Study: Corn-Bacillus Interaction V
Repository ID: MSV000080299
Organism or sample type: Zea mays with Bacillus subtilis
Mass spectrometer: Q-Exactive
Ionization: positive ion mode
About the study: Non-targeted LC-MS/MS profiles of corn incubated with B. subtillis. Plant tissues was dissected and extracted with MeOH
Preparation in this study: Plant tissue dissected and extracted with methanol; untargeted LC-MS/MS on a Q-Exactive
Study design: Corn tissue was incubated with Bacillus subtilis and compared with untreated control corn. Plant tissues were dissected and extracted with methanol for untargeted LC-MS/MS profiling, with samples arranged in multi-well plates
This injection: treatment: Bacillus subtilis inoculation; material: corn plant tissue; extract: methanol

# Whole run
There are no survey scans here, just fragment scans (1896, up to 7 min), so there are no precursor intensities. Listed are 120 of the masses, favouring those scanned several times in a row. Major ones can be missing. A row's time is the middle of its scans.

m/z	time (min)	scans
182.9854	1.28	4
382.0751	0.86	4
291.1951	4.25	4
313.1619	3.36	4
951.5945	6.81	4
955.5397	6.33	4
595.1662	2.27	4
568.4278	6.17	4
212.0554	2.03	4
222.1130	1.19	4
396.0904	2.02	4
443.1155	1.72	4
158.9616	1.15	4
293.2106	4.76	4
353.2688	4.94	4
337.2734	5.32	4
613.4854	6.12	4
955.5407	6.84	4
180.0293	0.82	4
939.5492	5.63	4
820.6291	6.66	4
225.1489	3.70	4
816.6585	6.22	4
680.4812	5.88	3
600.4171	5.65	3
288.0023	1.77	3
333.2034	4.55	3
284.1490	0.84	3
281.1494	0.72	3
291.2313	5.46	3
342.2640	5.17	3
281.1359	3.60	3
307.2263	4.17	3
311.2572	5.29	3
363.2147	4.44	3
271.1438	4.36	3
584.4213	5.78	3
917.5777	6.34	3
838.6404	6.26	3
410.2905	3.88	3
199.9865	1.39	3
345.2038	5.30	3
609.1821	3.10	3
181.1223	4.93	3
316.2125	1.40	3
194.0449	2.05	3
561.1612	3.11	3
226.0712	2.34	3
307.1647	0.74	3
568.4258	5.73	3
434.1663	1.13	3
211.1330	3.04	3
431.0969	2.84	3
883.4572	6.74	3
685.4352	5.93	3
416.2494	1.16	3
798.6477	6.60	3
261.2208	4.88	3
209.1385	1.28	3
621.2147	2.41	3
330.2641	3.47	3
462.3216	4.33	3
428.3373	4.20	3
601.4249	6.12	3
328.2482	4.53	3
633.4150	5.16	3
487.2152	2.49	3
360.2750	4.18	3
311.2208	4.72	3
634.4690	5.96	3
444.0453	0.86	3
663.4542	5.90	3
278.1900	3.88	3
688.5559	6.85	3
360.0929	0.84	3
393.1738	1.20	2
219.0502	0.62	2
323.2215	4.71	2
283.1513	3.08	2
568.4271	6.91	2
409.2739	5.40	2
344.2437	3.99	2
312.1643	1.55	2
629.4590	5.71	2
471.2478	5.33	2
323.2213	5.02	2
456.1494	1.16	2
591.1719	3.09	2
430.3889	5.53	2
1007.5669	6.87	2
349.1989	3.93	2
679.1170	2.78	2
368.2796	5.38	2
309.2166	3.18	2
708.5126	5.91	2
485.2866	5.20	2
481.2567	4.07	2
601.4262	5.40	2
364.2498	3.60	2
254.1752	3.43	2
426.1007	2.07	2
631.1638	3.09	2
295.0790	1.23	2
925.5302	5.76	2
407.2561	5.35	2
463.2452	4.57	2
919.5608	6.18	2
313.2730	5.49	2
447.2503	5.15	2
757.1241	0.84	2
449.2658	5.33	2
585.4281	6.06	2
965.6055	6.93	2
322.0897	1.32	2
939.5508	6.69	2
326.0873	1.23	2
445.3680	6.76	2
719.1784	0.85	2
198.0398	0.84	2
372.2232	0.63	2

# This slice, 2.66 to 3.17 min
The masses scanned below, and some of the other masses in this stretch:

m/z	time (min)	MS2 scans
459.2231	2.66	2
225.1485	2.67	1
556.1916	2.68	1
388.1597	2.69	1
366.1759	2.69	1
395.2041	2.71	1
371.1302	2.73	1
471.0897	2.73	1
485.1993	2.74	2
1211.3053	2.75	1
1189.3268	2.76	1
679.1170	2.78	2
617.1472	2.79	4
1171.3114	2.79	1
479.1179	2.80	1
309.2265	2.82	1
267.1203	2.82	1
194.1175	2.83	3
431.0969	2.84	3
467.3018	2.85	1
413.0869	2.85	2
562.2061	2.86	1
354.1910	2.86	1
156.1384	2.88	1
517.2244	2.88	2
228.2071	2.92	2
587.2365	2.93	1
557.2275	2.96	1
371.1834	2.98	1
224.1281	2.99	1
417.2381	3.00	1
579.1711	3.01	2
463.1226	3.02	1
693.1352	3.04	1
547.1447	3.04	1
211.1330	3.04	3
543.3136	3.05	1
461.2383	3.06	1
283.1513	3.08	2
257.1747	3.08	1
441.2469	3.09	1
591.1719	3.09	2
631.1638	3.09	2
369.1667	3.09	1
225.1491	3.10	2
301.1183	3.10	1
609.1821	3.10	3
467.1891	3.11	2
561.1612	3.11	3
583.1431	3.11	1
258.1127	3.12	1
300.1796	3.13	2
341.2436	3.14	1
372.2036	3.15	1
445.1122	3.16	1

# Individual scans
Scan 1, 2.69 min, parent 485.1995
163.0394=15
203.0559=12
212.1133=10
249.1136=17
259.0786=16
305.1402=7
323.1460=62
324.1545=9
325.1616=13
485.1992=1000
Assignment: Ion C21H34NaO11+, likely [M+Na]+ of C21H34O11; structure open.
Peaks: 485.1992 C21H34NaO11+ (precursor); 325.1616 C15H26NaO6+ (loss of C6H8O5); 323.1460 C15H24NaO6+ (loss of C6H10O5); 259.0786 C9H16NaO7+; 249.1136 C14H17O4+; 203.0559 C8H11O6+; 163.0394 C9H7O3+

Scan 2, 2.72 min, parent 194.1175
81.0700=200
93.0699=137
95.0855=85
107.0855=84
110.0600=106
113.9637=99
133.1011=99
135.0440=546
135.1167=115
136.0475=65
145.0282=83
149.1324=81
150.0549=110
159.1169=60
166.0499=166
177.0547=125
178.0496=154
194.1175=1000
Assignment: Ion C11H16NO2+, likely [M+H]+ of C11H15NO2; structure open.
Peaks: 194.1175 C11H16NO2+ (precursor); 150.0549 C8H8NO2+ (loss of C3H8); 135.1167 C10H15+ (loss of CHNO2); 135.0440 C8H7O2+ (loss of C3H9N); 133.1011 C10H13+ (loss of CH3NO2); 110.0600 C6H8NO+ (loss of C5H8O); 107.0855 C8H11+ (loss of C3H5NO2); 95.0855 C7H11+ (loss of C4H5NO2); 93.0699 C7H9+ (loss of C4H7NO2); 81.0700 C6H9+ (loss of C5H7NO2)

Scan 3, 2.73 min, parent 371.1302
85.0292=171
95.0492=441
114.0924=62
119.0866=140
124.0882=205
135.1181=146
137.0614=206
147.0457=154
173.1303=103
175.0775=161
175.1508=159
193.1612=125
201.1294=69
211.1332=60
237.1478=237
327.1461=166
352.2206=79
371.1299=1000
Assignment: The ion is C15H24NaO9+. Another ion of the same compound would help confirm this.

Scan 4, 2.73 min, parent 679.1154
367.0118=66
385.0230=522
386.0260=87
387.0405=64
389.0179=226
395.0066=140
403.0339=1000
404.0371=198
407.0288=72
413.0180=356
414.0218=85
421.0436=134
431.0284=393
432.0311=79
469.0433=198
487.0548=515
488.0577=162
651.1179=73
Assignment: Ranked ion formulas (unconfirmed): C29H27O19+, score 0.53. The first would be C29H26O19 as [M+H]+. Assuming C29H27O19+: peaks explained: 651.1179 C28H27O18+, 487.0548 C15H19O18+, 431.0284 C12H15O17+, 421.0436 C11H17O17+, 413.0180 C12H13O16+, 407.0288 C10H15O17+, 403.0339 C11H15O16+, 395.0066 C12H11O15+, 389.0179 C10H13O16+, 387.0405 C11H15O15+, 385.0230 C11H13O15+. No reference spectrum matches.

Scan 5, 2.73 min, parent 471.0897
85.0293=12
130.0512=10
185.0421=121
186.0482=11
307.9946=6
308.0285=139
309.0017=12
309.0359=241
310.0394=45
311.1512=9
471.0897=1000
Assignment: The ion is C21H20NaO11+. Class: Flavonoids.
Peaks: 471.0897 C21H20NaO11+ (precursor); 309.0359 C15H10NaO6+ (loss of C6H10O5); 308.0285 C15H9NaO6+•; 185.0421 C6H10NaO5+; 85.0293 C4H5O2+

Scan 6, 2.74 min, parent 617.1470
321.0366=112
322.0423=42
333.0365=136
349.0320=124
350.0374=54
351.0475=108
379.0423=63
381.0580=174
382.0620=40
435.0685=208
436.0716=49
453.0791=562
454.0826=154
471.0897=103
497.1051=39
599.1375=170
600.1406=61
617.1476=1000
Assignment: [M+Na]+ of C27H30O15; probably 2''-O-rhamnosylisoorietin, CC1OC(OC2C(c3c(O)cc4oc(-c5ccc(O)c(O)c5)cc(=O)c4c3O)OC(CO)C(O)C2O)C(O)C(O)C1O or a near isomer.
Structure candidates for C27H30O15 [M+Na]+, most likely first: 2''-O-rhamnosylisoorietin, CC1OC(OC2C(c3c(O)cc4oc(-c5ccc(O)c(O)c5)cc(=O)c4c3O)OC(CO)C(O)C2O)C(O)C(O)C1O 0.33; Orientin 2''-O-rhamnoside, CC1OC(OC2C(c3c(O)cc(O)c4c(=O)cc(-c5ccc(O)c(O)c5)oc34)OC(CO)C(O)C2O)C(O)C(O)C1O 0.04; none of these 0.63
Peaks: 617.1476 C27H30NaO15+ (precursor); 599.1375 C27H28NaO14+ (loss of H2O); 471.0897 C21H20NaO11+ (loss of C6H10O4); 453.0791 C21H18NaO10+ (loss of C6H12O5); 435.0685 C21H16NaO9+ (loss of C6H14O6); 379.0423 C18H12NaO8+; 351.0475 C17H12NaO7+; 349.0320 C17H10NaO7+; 333.0365 C17H10NaO6+; 321.0366 C16H10NaO6+

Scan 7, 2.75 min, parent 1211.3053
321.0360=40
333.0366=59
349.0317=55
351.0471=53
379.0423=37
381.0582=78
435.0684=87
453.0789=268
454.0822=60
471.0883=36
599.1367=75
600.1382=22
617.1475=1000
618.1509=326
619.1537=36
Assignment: Comes out with scan 6, and together they fit one molecule, C27H30O15, as [M+Na]+ there and [2M+Na]+ here. The ion is then C54H60NaO30+.

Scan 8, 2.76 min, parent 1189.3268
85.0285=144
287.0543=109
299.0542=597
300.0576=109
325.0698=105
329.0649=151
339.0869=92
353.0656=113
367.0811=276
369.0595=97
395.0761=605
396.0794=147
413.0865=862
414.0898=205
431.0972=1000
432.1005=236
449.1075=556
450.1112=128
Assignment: The ion is C54H61O30+. Class: Flavonoids.
Peaks: 449.1075 C21H21O11+; 431.0972 C21H19O10+; 413.0865 C21H17O9+; 395.0761 C21H15O8+; 369.0595 C19H13O8+; 367.0811 C20H15O7+; 353.0656 C19H13O7+; 339.0869 C19H15O6+; 329.0649 C17H13O7+; 325.0698 C18H13O6+; 299.0542 C16H11O6+; 287.0543 C15H11O6+; 85.0285 C4H5O2+

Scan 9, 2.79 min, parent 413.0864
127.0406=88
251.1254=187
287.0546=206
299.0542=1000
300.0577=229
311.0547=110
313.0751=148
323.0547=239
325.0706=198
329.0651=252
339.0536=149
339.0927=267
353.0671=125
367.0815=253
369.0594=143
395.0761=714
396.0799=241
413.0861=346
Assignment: The ion is C21H17O9+.
Peaks: 413.0861 C21H17O9+ (precursor); 395.0761 C21H15O8+ (loss of H2O); 369.0594 C19H13O8+ (loss of C2H4O); 367.0815 C20H15O7+ (loss of CH2O2); 353.0671 C19H13O7+ (loss of C2H4O2); 329.0651 C17H13O7+ (loss of C4H4O2); 325.0706 C18H13O6+ (loss of C3H4O3); 323.0547 C18H11O6+ (loss of C3H6O3); 311.0547 C17H11O6+ (loss of C4H6O3); 299.0542 C16H11O6+ (loss of C5H6O3); 287.0546 C15H11O6+ (loss of C6H6O3)

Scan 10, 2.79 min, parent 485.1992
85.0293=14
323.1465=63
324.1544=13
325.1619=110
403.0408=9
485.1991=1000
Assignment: Ion C21H34NaO11+, likely [M+Na]+ of C21H34O11; structure open.
Peaks: 485.1991 C21H34NaO11+ (precursor); 325.1619 C15H26NaO6+ (loss of C6H8O5); 323.1465 C15H24NaO6+ (loss of C6H10O5); 85.0293 C4H5O2+

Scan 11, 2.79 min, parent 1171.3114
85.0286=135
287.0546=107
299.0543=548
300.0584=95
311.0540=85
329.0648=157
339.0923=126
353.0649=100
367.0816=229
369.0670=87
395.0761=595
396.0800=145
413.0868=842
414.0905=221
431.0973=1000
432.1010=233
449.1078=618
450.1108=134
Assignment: The ion is C54H59O29+. Another ion of the same compound would help confirm this.
Peaks: 449.1078 C21H21O11+; 431.0973 C21H19O10+; 413.0868 C21H17O9+; 395.0761 C21H15O8+; 369.0670 C12H17O13+; 367.0816 C20H15O7+; 353.0649 C19H13O7+; 339.0923 C12H19O11+; 329.0648 C17H13O7+; 311.0540 C17H11O6+; 299.0543 C16H11O6+; 287.0546 C15H11O6+; 85.0286 C4H5O2+

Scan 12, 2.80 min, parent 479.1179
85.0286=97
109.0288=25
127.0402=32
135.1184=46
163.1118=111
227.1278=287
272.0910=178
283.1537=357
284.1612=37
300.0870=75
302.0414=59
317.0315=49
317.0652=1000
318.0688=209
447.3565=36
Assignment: The ion is C22H23O12+. Class: Flavonoids.
Peaks: 317.0652 C16H13O7+ (loss of C6H10O5); 317.0315 C15H9O8+ (loss of C7H14O4); 272.0910 C12H16O7+•; 163.1118 C11H15O+; 85.0286 C4H5O2+

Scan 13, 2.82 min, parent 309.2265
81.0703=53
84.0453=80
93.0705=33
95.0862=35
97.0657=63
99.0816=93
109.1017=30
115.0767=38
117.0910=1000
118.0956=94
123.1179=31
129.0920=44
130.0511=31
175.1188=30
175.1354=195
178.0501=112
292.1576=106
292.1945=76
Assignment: Tentatively PPG (5), CC(O)COC(C)COC(C)COC(C)COC(C)CO or a related isomer (C15H32O6, [M+H]+).
Structure candidates for C15H32O6 [M+H]+, most likely first: PPG (5), CC(O)COC(C)COC(C)COC(C)COC(C)CO 0.23; OCCCOCCCOCCCOCCCOCCCO 0.09; CC(O)COCC(C)OC(C)COCC(C)OC(C)CO 0.03; none of these 0.65
Peaks: 129.0920 C7H13O2+; 117.0910 C6H13O2+ (loss of C9H20O4); 99.0816 C6H11O+; 97.0657 C6H9O+; 81.0703 C6H9+

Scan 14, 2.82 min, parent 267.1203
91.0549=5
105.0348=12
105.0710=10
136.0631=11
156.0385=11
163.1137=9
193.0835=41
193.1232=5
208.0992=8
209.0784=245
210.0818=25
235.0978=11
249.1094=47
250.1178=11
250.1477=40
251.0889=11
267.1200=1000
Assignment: Tentative composition C12H20NaO5+.
Peaks: 267.1200 C12H20NaO5+ (precursor); 251.0889 C11H16NaO5+ (loss of CH4); 249.1094 C12H18NaO4+ (loss of H2O); 209.0784 C9H14NaO4+ (loss of C3H6O); 193.0835 C9H14NaO3+ (loss of C3H6O2); 105.0710 C8H9+

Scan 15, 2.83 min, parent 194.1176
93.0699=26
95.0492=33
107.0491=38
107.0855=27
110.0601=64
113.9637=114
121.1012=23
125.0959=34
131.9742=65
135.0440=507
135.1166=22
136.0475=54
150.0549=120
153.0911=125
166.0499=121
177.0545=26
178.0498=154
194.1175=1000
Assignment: Ion C11H16NO2+, likely [M+H]+ of C11H15NO2; structure open.
Peaks: 194.1175 C11H16NO2+ (precursor); 153.0911 C9H13O2+ (loss of C2H3N); 150.0549 C8H8NO2+ (loss of C3H8); 135.1166 C10H15+ (loss of CHNO2); 135.0440 C8H7O2+ (loss of C3H9N); 125.0959 C8H13O+ (loss of C3H3NO); 121.1012 C9H13+ (loss of C2H3NO2); 110.0601 C6H8NO+ (loss of C5H8O); 107.0855 C8H11+ (loss of C3H5NO2); 107.0491 C7H7O+ (loss of C4H9NO); 95.0492 C6H7O+ (loss of C5H9NO); 93.0699 C7H9+ (loss of C4H7NO2)

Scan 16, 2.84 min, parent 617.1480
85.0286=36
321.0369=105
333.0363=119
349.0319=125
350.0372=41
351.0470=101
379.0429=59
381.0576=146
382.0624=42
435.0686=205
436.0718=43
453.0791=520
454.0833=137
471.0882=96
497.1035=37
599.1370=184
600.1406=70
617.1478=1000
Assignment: [M+Na]+ of C27H30O15; probably 2''-O-rhamnosylisoorietin, CC1OC(OC2C(c3c(O)cc4oc(-c5ccc(O)c(O)c5)cc(=O)c4c3O)OC(CO)C(O)C2O)C(O)C(O)C1O or a near isomer.
Structure candidates for C27H30O15 [M+Na]+, most likely first: 2''-O-rhamnosylisoorietin, CC1OC(OC2C(c3c(O)cc4oc(-c5ccc(O)c(O)c5)cc(=O)c4c3O)OC(CO)C(O)C2O)C(O)C(O)C1O 0.33; Orientin 2''-O-rhamnoside, CC1OC(OC2C(c3c(O)cc(O)c4c(=O)cc(-c5ccc(O)c(O)c5)oc34)OC(CO)C(O)C2O)C(O)C(O)C1O 0.04; none of these 0.63
Peaks: 617.1478 C27H30NaO15+ (precursor); 599.1370 C27H28NaO14+ (loss of H2O); 497.1035 C23H22NaO11+ (loss of C4H8O4); 471.0882 C21H20NaO11+ (loss of C6H10O4); 453.0791 C21H18NaO10+ (loss of C6H12O5); 435.0686 C21H16NaO9+ (loss of C6H14O6); 381.0576 C18H14NaO8+; 379.0429 C18H12NaO8+; 351.0470 C17H12NaO7+; 349.0319 C17H10NaO7+; 333.0363 C17H10NaO6+; 321.0369 C16H10NaO6+; 85.0286 C4H5O2+

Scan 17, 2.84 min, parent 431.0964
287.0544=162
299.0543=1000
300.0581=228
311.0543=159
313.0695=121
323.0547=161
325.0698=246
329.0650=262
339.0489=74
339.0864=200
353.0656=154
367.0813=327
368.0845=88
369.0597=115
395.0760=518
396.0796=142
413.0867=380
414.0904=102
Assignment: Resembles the [M+H-H2O]+ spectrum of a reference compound (O=C1c2c(O)cc(O)cc2OC(c2ccc(O)c(OC3OC(CO)C(O)C(O)C3O)c2)C1O, m/z 449.1078); the precursor differs by -H2O. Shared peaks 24, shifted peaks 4. That gives C21H19O10+. The scaffold is a hypothesis.
Peaks: 413.0867 C21H17O9+ (loss of H2O); 395.0760 C21H15O8+ (loss of 2 H2O); 367.0813 C20H15O7+ (loss of CH2O2 + H2O); 353.0656 C19H13O7+ (loss of C2H6O3); 339.0864 C19H15O6+ (loss of C2H4O4); 329.0650 C17H13O7+ (loss of C4H6O3); 325.0698 C18H13O6+ (loss of C3H6O4); 313.0695 C17H13O6+ (loss of C4H6O4); 311.0543 C17H11O6+ (loss of C4H8O4); 299.0543 C16H11O6+ (loss of C5H8O4); 287.0544 C15H11O6+ (loss of C6H8O4)

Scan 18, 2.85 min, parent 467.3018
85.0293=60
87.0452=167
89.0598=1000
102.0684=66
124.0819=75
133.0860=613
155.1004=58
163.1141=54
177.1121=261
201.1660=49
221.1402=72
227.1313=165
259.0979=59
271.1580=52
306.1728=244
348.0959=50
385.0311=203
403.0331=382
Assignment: Fragments with one fitting formula: 89.0598 C4H9O2+, 85.0293 C4H5O2+. Often a marker: 89.0598 (polyethylene glycol unit); isomers are possible. No formula scored well. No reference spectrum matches.

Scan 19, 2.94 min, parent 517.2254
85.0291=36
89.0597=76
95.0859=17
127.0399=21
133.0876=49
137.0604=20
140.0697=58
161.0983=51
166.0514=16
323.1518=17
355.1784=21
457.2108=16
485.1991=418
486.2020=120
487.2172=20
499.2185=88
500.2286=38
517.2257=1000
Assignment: Ion C22H38NaO12+, likely [M+Na]+ of C22H38O12; structure open. This scan alone may not settle the call.
Peaks: 517.2257 C22H38NaO12+ (precursor); 499.2185 C22H36NaO11+ (loss of H2O); 487.2172 C21H36NaO11+ (loss of CH2O); 485.1991 C21H34NaO11+ (loss of CH4O); 137.0604 C8H9O2+; 127.0399 C6H7O3+; 95.0859 C7H11+; 89.0597 C4H9O2+; 85.0291 C4H5O2+

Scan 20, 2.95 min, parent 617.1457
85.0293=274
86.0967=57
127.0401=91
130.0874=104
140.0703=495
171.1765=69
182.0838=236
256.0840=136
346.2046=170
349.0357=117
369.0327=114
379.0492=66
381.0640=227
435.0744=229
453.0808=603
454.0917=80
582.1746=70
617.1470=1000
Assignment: [M+Na]+ of C27H30O15; probably 2''-O-rhamnosylisoorietin, CC1OC(OC2C(c3c(O)cc4oc(-c5ccc(O)c(O)c5)cc(=O)c4c3O)OC(CO)C(O)C2O)C(O)C(O)C1O or a near isomer. This scan alone may not settle the call.
Structure candidates for C27H30O15 [M+Na]+, most likely first: 2''-O-rhamnosylisoorietin, CC1OC(OC2C(c3c(O)cc4oc(-c5ccc(O)c(O)c5)cc(=O)c4c3O)OC(CO)C(O)C2O)C(O)C(O)C1O 0.29; Orientin 2''-O-rhamnoside, CC1OC(OC2C(c3c(O)cc(O)c4c(=O)cc(-c5ccc(O)c(O)c5)oc34)OC(CO)C(O)C2O)C(O)C(O)C1O 0.03; none of these 0.68
Peaks: 617.1470 C27H30NaO15+ (precursor); 453.0808 C21H18NaO10+ (loss of C6H12O5); 349.0357 C10H14NaO12+; 85.0293 C4H5O2+

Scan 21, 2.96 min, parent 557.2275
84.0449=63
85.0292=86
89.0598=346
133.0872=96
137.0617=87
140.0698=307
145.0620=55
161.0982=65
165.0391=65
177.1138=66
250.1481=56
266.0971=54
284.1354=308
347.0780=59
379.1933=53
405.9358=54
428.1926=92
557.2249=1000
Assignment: Fragments with one fitting formula: 89.0598 C4H9O2+, 85.0292 C4H5O2+, 84.0449 C4H6NO+. Often a marker: 89.0598 (polyethylene glycol unit), 84.0449 (glutamate or glutamine fragment); isomers are possible. No formula scored well. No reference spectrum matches.

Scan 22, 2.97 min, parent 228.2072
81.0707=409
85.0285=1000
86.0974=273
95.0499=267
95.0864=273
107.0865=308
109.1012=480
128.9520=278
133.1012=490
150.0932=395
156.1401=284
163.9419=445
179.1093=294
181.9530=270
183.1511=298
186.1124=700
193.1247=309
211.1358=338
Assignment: Tentative composition C12H26N3O+. This scan alone may not settle the call.

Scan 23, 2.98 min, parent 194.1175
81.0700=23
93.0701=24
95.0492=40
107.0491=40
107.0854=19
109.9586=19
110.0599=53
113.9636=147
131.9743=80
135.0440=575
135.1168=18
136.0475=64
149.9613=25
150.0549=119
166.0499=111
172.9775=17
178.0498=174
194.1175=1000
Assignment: Ion C11H16NO2+, likely [M+H]+ of C11H15NO2; structure open.
Peaks: 194.1175 C11H16NO2+ (precursor); 150.0549 C8H8NO2+ (loss of C3H8); 135.0440 C8H7O2+ (loss of C3H9N); 110.0599 C6H8NO+ (loss of C5H8O); 107.0491 C7H7O+ (loss of C4H9NO); 95.0492 C6H7O+ (loss of C5H9NO); 93.0701 C7H9+ (loss of C4H7NO2); 81.0700 C6H9+ (loss of C5H7NO2)

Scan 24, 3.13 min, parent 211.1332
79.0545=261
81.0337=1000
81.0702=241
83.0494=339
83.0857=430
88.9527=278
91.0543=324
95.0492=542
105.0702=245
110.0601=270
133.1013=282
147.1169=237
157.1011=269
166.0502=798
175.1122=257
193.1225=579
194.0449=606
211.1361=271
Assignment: [M+H]+ of C12H18O3; best candidate, uncertain: 2-furan-octanoic acid, O=C(O)CCCCCCCc1ccco1.
Structure candidates for C12H18O3 [M+H]+, most likely first: 2-furan-octanoic acid, O=C(O)CCCCCCCc1ccco1 0.52; none of these 0.48
Peaks: 193.1225 C12H17O2+ (loss of H2O); 175.1122 C12H15O+ (loss of 2 H2O); 157.1011 C12H13+ (loss of 3 H2O); 147.1169 C11H15+ (loss of CH2O2 + H2O); 133.1013 C10H13+ (loss of C2H6O3); 105.0702 C8H9+ (loss of C4H10O3); 95.0492 C6H7O+ (loss of C6H12O2); 91.0543 C7H7+ (loss of C5H12O3); 83.0857 C6H11+ (loss of C6H8O3); 83.0494 C5H7O+ (loss of C7H12O2); 81.0702 C6H9+ (loss of C6H10O3); 81.0337 C5H5O+ (loss of C7H14O2); 79.0545 C6H7+ (loss of C6H12O3)

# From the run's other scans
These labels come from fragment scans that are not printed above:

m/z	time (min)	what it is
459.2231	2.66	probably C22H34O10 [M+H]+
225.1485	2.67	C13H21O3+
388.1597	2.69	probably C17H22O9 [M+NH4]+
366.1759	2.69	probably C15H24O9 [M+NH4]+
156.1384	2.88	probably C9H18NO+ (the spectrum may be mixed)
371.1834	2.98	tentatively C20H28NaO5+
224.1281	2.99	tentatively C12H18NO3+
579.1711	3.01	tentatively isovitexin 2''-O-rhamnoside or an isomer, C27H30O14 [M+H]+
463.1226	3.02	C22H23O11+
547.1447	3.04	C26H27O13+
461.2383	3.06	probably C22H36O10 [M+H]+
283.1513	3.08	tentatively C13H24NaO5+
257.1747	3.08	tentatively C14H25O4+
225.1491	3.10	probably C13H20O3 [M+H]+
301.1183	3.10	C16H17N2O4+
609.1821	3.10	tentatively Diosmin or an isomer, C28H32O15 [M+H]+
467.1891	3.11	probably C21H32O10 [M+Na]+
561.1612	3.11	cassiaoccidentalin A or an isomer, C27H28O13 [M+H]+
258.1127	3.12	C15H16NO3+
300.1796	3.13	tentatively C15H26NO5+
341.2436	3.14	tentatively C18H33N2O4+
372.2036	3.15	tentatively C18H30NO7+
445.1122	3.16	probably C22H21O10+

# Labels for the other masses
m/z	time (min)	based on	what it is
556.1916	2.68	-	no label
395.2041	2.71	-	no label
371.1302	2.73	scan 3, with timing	probably [M+Na]+ of the molecule that gives 366.1759 (C15H24O9)
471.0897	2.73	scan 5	C21H20NaO11+
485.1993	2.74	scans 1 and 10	probably C21H34O11 [M+Na]+
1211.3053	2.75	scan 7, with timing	probably [2M+Na]+ of the molecule that gives 617.1472 (likely 2''-O-rhamnosylisoorietin or an isomer)
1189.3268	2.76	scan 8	C54H61O30+
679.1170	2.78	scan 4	no label
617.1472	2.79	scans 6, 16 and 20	likely 2''-O-rhamnosylisoorietin or an isomer, C27H30O15 [M+Na]+
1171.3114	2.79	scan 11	probably C54H59O29+
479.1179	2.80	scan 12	C22H23O12+
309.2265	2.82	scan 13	tentatively PPG (5) or an isomer, C15H32O6 [M+H]+, usually a lab contaminant
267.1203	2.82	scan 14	tentatively C12H20NaO5+
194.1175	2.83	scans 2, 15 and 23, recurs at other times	probably C11H15NO2 [M+H]+ (perhaps background, or a peak's tail)
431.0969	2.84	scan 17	C21H19O10+
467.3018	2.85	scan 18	no label
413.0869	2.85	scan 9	C21H17O9+
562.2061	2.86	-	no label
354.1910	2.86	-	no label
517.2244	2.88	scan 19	probably C22H38O12 [M+Na]+
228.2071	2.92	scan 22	tentatively C12H26N3O+
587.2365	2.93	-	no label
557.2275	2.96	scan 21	no label
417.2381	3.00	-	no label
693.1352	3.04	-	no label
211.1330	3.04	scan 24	tentatively 2-furan-octanoic acid, C12H18O3 [M+H]+
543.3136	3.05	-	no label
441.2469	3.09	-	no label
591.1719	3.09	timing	probably [M+H-H2O]+ of the molecule that gives 609.1821 (tentatively Diosmin or an isomer)
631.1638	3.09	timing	probably [M+Na]+ of the molecule that gives 609.1821 (tentatively Diosmin or an isomer)
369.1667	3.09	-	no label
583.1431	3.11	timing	probably [M+Na]+ of the molecule that gives 561.1612 (cassiaoccidentalin A or an isomer)

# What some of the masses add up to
- At 2.69 min, 2 masses probably come from one molecule, C15H24O9: 366.1759 [M+NH4]+ and 371.1302 [M+Na]+.
- At 2.79 min, 2 masses probably come from one molecule, likely 2''-O-rhamnosylisoorietin or an isomer (C27H30O15): 617.1472 [M+Na]+ and 1211.3053 [2M+Na]+.
- At 3.10 min, 3 masses probably come from one molecule, tentatively Diosmin or an isomer (C28H32O15): 609.1821 [M+H]+, 631.1638 [M+Na]+ and 591.1719 [M+H-H2O]+.
- At 3.11 min, 2 masses probably come from one molecule, cassiaoccidentalin A or an isomer (C27H28O13): 561.1612 [M+H]+ and 583.1431 [M+Na]+.